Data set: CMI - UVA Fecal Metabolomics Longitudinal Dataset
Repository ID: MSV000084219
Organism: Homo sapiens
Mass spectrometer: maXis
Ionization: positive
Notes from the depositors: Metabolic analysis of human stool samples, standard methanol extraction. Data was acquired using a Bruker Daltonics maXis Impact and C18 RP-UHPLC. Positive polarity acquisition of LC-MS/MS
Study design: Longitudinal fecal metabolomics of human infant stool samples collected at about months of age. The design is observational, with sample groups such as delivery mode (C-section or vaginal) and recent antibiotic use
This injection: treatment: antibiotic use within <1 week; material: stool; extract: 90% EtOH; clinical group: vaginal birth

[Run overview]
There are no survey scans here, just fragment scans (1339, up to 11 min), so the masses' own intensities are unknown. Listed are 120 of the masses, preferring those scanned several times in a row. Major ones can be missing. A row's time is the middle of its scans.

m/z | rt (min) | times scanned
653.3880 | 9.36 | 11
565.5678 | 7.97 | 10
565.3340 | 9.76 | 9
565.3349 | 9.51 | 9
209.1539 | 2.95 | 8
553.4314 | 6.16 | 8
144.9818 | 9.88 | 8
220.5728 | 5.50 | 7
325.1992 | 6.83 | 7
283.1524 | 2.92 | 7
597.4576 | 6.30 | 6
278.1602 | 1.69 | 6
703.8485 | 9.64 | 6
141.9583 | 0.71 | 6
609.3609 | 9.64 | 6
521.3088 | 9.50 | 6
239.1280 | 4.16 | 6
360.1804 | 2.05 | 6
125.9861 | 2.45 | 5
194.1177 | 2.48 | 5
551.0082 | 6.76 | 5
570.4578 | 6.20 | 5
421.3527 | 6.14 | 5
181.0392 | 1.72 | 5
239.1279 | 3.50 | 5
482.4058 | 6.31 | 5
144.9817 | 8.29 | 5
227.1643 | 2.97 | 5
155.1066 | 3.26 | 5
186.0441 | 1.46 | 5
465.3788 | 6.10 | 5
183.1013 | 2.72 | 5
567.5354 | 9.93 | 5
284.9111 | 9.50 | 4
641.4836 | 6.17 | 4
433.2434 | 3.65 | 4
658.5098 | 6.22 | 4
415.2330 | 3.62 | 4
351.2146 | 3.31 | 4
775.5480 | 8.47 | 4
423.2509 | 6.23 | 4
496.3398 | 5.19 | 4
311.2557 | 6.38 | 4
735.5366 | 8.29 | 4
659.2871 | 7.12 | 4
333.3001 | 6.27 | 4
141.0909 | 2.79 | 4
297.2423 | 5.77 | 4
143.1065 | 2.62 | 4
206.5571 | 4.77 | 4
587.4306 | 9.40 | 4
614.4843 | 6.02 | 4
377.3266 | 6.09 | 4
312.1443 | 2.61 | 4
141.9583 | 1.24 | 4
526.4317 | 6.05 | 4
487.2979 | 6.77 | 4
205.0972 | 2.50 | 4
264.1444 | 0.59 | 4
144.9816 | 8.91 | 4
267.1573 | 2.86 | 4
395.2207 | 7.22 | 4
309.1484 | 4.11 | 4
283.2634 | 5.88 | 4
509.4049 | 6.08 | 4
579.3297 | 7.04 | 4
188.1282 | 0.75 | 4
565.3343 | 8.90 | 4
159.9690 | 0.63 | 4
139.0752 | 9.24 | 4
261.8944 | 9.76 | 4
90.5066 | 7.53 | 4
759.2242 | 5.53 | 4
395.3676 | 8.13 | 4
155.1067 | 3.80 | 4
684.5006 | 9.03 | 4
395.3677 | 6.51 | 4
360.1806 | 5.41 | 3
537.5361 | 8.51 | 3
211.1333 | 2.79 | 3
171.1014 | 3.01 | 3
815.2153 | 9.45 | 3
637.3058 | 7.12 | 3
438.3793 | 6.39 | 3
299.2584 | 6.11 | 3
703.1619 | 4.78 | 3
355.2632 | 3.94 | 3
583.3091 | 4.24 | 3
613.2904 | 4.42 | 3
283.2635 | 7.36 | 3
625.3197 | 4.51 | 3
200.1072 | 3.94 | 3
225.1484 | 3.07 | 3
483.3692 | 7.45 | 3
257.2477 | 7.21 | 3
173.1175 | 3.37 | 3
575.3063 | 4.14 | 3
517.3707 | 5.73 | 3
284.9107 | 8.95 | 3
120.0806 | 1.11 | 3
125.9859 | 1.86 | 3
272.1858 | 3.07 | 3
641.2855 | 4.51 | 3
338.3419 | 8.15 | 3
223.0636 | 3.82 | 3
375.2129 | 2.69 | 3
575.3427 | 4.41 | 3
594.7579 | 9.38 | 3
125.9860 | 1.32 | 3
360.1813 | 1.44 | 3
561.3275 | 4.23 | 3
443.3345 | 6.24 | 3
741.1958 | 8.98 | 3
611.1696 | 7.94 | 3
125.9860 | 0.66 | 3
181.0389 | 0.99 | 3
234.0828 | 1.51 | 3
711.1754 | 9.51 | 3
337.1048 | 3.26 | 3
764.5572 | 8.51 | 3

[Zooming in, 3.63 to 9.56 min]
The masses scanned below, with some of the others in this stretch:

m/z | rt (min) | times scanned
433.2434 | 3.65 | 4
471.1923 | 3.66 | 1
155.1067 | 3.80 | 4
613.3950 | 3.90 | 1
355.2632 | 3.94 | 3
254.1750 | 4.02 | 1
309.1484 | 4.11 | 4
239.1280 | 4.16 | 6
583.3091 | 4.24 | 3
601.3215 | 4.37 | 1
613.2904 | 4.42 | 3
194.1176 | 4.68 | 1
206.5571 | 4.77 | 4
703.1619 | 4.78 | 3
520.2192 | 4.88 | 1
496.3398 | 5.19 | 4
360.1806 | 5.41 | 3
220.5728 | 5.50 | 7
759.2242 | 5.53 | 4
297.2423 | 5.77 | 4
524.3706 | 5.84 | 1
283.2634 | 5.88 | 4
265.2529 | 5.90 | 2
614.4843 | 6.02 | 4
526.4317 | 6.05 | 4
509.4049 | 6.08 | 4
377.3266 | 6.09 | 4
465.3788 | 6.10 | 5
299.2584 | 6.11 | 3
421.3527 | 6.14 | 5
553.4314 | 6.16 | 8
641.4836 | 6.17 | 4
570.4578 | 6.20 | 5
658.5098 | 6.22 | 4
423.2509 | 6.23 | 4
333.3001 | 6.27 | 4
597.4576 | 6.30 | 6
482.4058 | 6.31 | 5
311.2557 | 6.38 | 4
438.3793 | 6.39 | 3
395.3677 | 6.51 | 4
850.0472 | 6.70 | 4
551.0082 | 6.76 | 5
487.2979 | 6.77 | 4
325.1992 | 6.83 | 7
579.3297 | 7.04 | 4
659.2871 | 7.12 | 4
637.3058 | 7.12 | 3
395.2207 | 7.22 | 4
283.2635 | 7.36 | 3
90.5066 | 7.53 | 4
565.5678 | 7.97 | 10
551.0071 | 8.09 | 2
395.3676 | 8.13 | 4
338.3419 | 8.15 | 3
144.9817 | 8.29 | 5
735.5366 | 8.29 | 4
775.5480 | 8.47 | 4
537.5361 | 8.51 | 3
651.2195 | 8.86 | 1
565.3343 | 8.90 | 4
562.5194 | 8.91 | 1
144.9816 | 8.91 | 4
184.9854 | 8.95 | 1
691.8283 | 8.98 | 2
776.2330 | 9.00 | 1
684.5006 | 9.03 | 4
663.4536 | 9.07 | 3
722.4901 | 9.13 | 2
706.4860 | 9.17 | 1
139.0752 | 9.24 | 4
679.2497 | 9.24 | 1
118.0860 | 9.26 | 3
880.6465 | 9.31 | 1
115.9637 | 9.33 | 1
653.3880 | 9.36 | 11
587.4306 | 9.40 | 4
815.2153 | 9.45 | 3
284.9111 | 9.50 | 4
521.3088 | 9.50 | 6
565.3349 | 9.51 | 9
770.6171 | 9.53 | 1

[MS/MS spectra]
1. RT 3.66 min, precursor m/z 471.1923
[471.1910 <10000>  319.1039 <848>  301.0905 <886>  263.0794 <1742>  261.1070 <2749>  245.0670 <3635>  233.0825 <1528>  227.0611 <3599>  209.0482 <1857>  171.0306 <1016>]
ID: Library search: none. Formula: undetermined.

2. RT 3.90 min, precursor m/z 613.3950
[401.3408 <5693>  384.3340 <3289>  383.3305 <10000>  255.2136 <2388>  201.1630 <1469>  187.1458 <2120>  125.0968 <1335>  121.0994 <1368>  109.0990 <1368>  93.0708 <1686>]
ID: C33H57O10+; most likely C33H56O10 as [M+H]+. No structure assigned.
Peaks: 401.3408 C27H45O2+; 383.3305 C27H43O+; 201.1630 C15H21+; 125.0968 C8H13O+; 93.0708 C7H9+
Candidates for C33H56O10 [M+H]+, with the chance of each: cholestane-3,7,12,25-tetrol-3-glucuronide, CC(CCCC(C)(C)O)C1CCC2C3C(O)CC4CC(OC5OC(C(=O)O)C(O)C(O)C5O)CCC4(C)C3CC(O)C12C: 15%; something else: 85%

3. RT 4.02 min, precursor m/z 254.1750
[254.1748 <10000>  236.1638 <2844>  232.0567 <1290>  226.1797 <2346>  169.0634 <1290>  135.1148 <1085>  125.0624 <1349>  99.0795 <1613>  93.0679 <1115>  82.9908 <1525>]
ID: C14H24NO3+; most likely C14H23NO3 as [M+H]+. No structure assigned.

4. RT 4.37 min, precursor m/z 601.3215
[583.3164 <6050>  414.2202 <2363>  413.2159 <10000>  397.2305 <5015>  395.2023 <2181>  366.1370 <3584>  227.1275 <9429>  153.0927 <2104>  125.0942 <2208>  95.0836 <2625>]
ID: Best ion formula, uncertain: C30H49O12+. This scan alone may not settle the call.

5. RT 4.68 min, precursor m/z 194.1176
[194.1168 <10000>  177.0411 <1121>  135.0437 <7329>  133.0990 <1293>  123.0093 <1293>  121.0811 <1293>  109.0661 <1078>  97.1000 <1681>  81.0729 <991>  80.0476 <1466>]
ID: Composition C11H16NO2+; not identified further.
Peaks: 194.1168 C11H16NO2+ (precursor); 135.0437 C8H7O2+ (loss of C3H9N); 97.1000 C7H13+ (loss of C4H3NO2)

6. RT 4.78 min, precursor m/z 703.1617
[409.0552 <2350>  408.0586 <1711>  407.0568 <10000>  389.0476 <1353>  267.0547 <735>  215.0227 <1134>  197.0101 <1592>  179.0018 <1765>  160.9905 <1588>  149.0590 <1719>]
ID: Level 4: C29H33F2N2O14S+.
Peaks: 149.0590 C9H9O2+

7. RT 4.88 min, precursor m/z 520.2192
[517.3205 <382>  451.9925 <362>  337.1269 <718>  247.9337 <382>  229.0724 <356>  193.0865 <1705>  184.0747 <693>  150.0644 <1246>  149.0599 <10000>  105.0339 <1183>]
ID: C26H34NO10+; most likely C26H30O10 as [M+NH4]+. No structure assigned.
Peaks: 337.1269 C17H21O7+ (loss of C9H13NO3); 193.0865 C11H13O3+; 184.0747 C12H10NO+; 149.0599 C9H9O2+; 105.0339 C7H5O+
Candidates for C26H30O10 [M+NH4]+, with the chance of each: O=C(CCC(=O)OCCOCCOC(=O)c1ccccc1)OCCOCCOC(=O)c1ccccc1 (in silico): 23%; something else: 77%

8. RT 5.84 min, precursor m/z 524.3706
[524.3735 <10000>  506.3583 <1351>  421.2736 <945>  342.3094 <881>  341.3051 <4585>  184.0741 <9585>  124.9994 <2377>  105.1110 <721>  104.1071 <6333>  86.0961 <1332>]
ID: lysophosphatidylcholine; LPC 18:0; C26H54NO7P; [M+H]+.
Peaks: 524.3735 C26H55NO7P+ (precursor); 506.3583 C26H53NO6P+ (loss of H2O); 341.3051 C21H41O3+ (loss of C5H14NO4P); 184.0741 C5H15NO4P+; 124.9994 C2H6O4P+; 104.1071 C5H14NO+; 86.0961 C5H12N+

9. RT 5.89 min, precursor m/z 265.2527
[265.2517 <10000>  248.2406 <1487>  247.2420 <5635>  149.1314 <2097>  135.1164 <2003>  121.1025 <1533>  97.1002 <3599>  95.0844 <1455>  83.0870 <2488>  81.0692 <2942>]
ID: Composition C18H33O+; not identified further. Class: Fatty Acyls. Possibly formed in the source.
Peaks: 265.2517 C18H33O+ (precursor); 247.2420 C18H31+ (loss of H2O); 149.1314 C11H17+ (loss of C7H16O); 135.1164 C10H15+ (loss of C8H18O); 97.1002 C7H13+ (loss of C11H20O); 95.0844 C7H11+ (loss of C11H22O); 81.0692 C6H9+ (loss of C12H24O)

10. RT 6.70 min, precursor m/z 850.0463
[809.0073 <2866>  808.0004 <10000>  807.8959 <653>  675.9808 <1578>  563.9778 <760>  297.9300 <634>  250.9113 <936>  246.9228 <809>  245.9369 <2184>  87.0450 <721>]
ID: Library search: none. Formula: undetermined. Neutral losses: C3H6 to 808.0004. By mass alone: 87.0450 C4H7O2+.

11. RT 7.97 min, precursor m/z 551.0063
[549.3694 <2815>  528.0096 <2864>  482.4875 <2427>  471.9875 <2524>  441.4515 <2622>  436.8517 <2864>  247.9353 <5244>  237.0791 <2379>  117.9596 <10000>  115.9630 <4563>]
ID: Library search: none. Formula: undetermined.

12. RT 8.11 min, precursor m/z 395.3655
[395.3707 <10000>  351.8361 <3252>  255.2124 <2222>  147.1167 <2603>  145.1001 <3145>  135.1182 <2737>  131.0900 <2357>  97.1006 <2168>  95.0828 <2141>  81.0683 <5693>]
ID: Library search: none. Formula: undetermined. By mass alone: 147.1167 C11H15+, 97.1006 C7H13+.

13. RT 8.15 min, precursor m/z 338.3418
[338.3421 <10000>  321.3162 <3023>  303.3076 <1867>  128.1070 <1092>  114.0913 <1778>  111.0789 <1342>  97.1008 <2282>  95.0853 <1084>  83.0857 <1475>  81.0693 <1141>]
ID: C22H43NO, seen as [M+H]+: FA 22:1 amide.
Peaks: 338.3421 C22H44NO+ (precursor); 321.3162 C22H41O+ (loss of NH3); 128.1070 C7H14NO+; 114.0913 C6H12NO+; 97.1008 C7H13+; 95.0853 C7H11+; 83.0857 C6H11+; 81.0693 C6H9+

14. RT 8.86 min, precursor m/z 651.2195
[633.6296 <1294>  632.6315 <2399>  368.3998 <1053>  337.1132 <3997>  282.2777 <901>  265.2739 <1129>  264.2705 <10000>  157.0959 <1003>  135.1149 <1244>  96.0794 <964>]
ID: Best ion formula, uncertain: C36H36NaO10+. This scan alone may not settle the call. Much of the strong signal is not assigned to this ion.

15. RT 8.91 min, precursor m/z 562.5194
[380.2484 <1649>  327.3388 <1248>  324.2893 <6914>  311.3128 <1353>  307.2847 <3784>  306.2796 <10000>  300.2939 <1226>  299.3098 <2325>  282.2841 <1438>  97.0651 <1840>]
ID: Best ion formula, uncertain: C36H68NO3+.
Peaks: 324.2893 C20H38NO2+; 306.2796 C20H36NO+; 97.0651 C6H9O+

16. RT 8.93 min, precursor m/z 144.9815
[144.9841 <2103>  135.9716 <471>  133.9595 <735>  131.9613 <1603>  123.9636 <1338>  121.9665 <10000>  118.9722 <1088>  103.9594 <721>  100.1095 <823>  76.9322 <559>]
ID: Reads as inorganic or metal-containing ion.

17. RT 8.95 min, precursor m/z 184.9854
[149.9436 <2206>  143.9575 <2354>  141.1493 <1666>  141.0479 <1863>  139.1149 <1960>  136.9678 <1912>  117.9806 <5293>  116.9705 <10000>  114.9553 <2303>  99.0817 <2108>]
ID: Reads as inorganic or metal-containing ion. This scan alone may not settle the call.

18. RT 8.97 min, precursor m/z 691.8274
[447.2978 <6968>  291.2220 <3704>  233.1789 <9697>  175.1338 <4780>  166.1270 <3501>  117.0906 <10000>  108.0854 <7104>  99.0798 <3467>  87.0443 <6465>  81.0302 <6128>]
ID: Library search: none. Formula: undetermined. By mass alone: 87.0443 C4H7O2+.

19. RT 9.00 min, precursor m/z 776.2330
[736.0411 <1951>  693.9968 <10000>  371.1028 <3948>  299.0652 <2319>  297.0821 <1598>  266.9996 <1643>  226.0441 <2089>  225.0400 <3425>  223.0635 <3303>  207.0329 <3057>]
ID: Reads as siloxane background ion. This scan alone may not settle the call.

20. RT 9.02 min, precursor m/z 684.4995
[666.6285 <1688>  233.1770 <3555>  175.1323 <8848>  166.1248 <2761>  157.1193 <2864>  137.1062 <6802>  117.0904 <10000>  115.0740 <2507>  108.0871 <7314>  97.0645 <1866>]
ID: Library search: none. Formula: undetermined.

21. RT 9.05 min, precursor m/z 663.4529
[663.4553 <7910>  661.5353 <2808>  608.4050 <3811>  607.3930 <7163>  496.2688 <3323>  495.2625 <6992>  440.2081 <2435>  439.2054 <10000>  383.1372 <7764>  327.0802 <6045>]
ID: C42H64O4P+; most likely C42H63O4P as [M+H]+. No structure assigned.

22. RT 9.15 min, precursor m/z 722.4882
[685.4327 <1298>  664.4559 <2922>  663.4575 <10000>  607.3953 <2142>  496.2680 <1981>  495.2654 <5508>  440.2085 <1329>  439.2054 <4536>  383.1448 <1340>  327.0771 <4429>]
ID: Best ion formula, uncertain: C44H69NO5P+.
Peaks: 495.2654 C30H40O4P+; 439.2054 C26H32O4P+; 327.0771 C18H16O4P+

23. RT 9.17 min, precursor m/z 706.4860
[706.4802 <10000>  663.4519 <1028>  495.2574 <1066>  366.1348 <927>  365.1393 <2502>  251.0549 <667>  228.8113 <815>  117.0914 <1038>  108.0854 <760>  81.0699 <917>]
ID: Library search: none. Formula: undetermined. By mass alone: 117.0914 C6H13O2+, 81.0699 C6H9+.

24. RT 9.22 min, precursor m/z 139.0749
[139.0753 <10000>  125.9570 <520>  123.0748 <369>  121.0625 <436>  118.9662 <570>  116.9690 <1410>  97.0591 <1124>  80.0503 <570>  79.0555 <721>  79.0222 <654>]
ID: Composition C8H11O2+; not identified further. This scan alone may not settle the call.

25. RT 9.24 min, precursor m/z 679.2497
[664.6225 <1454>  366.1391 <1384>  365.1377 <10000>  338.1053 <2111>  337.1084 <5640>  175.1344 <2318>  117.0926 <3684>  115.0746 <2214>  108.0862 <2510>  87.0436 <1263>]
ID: Best ion formula, uncertain: C36H35N6O8+. This scan alone may not settle the call.
Peaks: 175.1344 C12H17N+•; 115.0746 C6H11O2+; 87.0436 C4H7O2+

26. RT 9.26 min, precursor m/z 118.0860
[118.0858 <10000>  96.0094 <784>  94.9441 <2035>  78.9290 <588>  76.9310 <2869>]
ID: Best ion formula, uncertain: C5H12NO2+. This scan alone may not settle the call.

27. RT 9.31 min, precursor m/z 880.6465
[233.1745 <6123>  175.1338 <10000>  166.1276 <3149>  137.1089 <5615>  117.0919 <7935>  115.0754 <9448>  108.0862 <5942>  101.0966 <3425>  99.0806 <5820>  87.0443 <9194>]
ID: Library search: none. Formula: undetermined. By mass alone: 101.0966 C6H13O+, 99.0806 C6H11O+, 87.0443 C4H7O2+.

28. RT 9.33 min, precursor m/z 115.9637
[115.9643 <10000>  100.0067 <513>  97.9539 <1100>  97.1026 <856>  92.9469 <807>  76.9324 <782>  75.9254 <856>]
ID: Reads as inorganic or metal-containing ion. This scan alone may not settle the call.

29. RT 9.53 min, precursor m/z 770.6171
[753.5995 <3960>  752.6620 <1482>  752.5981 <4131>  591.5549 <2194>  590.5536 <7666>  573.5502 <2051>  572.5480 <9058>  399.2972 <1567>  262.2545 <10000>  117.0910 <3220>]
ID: Best ion formula, uncertain: C44H84NO9+.

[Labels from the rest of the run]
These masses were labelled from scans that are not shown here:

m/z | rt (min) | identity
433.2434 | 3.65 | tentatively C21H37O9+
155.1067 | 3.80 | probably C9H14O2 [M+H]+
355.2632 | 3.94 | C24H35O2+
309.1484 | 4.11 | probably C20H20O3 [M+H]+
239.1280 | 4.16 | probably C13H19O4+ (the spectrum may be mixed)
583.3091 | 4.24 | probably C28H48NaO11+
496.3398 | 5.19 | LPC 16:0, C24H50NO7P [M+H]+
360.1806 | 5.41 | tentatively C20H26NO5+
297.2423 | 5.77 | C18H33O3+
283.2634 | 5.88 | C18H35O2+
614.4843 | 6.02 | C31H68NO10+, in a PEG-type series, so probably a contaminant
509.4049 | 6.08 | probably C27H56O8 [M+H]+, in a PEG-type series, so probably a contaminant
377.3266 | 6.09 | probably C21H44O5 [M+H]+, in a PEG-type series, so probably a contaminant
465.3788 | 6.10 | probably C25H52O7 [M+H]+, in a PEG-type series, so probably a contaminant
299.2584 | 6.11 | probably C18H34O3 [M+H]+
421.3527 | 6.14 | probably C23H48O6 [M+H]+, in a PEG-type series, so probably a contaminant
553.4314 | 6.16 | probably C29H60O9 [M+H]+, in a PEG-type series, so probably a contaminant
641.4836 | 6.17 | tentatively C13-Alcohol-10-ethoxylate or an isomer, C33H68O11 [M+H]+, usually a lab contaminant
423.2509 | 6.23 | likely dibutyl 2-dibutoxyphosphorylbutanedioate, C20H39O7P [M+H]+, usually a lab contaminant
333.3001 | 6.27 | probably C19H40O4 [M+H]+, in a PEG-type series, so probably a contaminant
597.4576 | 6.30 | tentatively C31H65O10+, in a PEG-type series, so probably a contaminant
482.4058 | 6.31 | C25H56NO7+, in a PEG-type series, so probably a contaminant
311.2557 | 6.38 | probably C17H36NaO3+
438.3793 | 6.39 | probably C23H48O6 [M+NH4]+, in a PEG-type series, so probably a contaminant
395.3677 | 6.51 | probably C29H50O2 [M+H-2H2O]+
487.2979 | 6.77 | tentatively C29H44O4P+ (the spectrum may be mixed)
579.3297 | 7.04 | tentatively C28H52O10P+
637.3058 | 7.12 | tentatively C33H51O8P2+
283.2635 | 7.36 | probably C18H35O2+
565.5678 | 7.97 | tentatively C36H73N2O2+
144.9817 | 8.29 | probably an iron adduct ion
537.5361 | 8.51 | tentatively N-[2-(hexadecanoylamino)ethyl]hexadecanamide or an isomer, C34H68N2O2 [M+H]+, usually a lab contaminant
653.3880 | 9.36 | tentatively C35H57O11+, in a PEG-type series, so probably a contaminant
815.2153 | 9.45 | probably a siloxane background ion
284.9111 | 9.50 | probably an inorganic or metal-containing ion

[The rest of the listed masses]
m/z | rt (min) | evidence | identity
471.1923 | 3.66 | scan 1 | no label
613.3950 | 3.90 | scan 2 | probably C33H56O10 [M+H]+
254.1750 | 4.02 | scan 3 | probably C14H23NO3 [M+H]+
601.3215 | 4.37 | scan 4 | tentatively C30H49O12+
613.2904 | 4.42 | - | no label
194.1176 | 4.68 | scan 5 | C11H16NO2+
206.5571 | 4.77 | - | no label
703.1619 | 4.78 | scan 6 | C29H33F2N2O14S+
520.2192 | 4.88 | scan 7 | probably C26H30O10 [M+NH4]+
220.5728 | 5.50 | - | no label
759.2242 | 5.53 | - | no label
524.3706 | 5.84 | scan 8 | LPC 18:0, C26H54NO7P [M+H]+
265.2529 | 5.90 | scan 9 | C18H33O+
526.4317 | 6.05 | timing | probably [M+NH4]+ of the molecule that gives 509.4049 (C27H56O8), in a PEG-type series, so probably a contaminant
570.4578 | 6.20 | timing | probably [M+NH4]+ of the molecule that gives 553.4314 (C29H60O9), in a PEG-type series, so probably a contaminant
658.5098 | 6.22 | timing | probably [M+NH4]+ of the molecule that gives 641.4836 (tentatively C13-Alcohol-10-ethoxylate or an isomer), usually a lab contaminant
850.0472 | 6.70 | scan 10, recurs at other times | no label (perhaps background, or a peak's tail)
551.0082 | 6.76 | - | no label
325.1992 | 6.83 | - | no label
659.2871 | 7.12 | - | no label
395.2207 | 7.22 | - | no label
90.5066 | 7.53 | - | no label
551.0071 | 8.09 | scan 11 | no label
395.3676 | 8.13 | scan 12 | no label
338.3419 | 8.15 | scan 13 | putatively FA 22:1 amide, C22H43NO [M+H]+, usually a lab contaminant
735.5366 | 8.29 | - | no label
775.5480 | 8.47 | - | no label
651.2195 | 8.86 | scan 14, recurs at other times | tentatively C36H36NaO10+ (the spectrum may be mixed) (perhaps background, or a peak's tail)
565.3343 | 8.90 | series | probably a PEG-type polymer or detergent, in a series 44.026 Da apart in neutral mass
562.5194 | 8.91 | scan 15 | tentatively C36H68NO3+
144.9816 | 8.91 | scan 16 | probably an inorganic or metal-containing ion
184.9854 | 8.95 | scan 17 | probably an inorganic or metal-containing ion
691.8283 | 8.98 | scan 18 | no label
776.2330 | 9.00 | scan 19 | probably a siloxane background ion
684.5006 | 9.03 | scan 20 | no label
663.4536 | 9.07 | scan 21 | probably C42H63O4P [M+H]+
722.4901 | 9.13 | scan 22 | tentatively C44H69NO5P+
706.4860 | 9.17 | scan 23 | no label
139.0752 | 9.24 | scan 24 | probably C8H11O2+
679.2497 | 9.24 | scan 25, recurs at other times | tentatively C36H35N6O8+ (perhaps background, or a peak's tail)
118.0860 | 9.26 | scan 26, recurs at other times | tentatively C5H12NO2+ (perhaps background, or a peak's tail)
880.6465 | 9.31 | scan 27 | no label
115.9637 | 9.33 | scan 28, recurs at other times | probably an inorganic or metal-containing ion (perhaps background, or a peak's tail)
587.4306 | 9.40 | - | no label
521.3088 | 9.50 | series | probably a PEG-type polymer or detergent, in a series 44.026 Da apart in neutral mass
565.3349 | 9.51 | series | probably a PEG-type polymer or detergent, in a series 44.026 Da apart in neutral mass
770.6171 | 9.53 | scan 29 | tentatively C44H84NO9+

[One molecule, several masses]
- At 6.08 min, 2 masses probably come from one molecule, C27H56O8, in a PEG-type series, so probably a contaminant: 509.4049 [M+H]+ and 526.4317 [M+NH4]+.
- At 6.16 min, 2 masses probably come from one molecule, C29H60O9, in a PEG-type series, so probably a contaminant: 553.4314 [M+H]+ and 570.4578 [M+NH4]+.
- At 6.17 min, 2 masses probably come from one molecule, tentatively C13-Alcohol-10-ethoxylate or an isomer (C33H68O11), usually a lab contaminant: 641.4836 [M+H]+ and 658.5098 [M+NH4]+.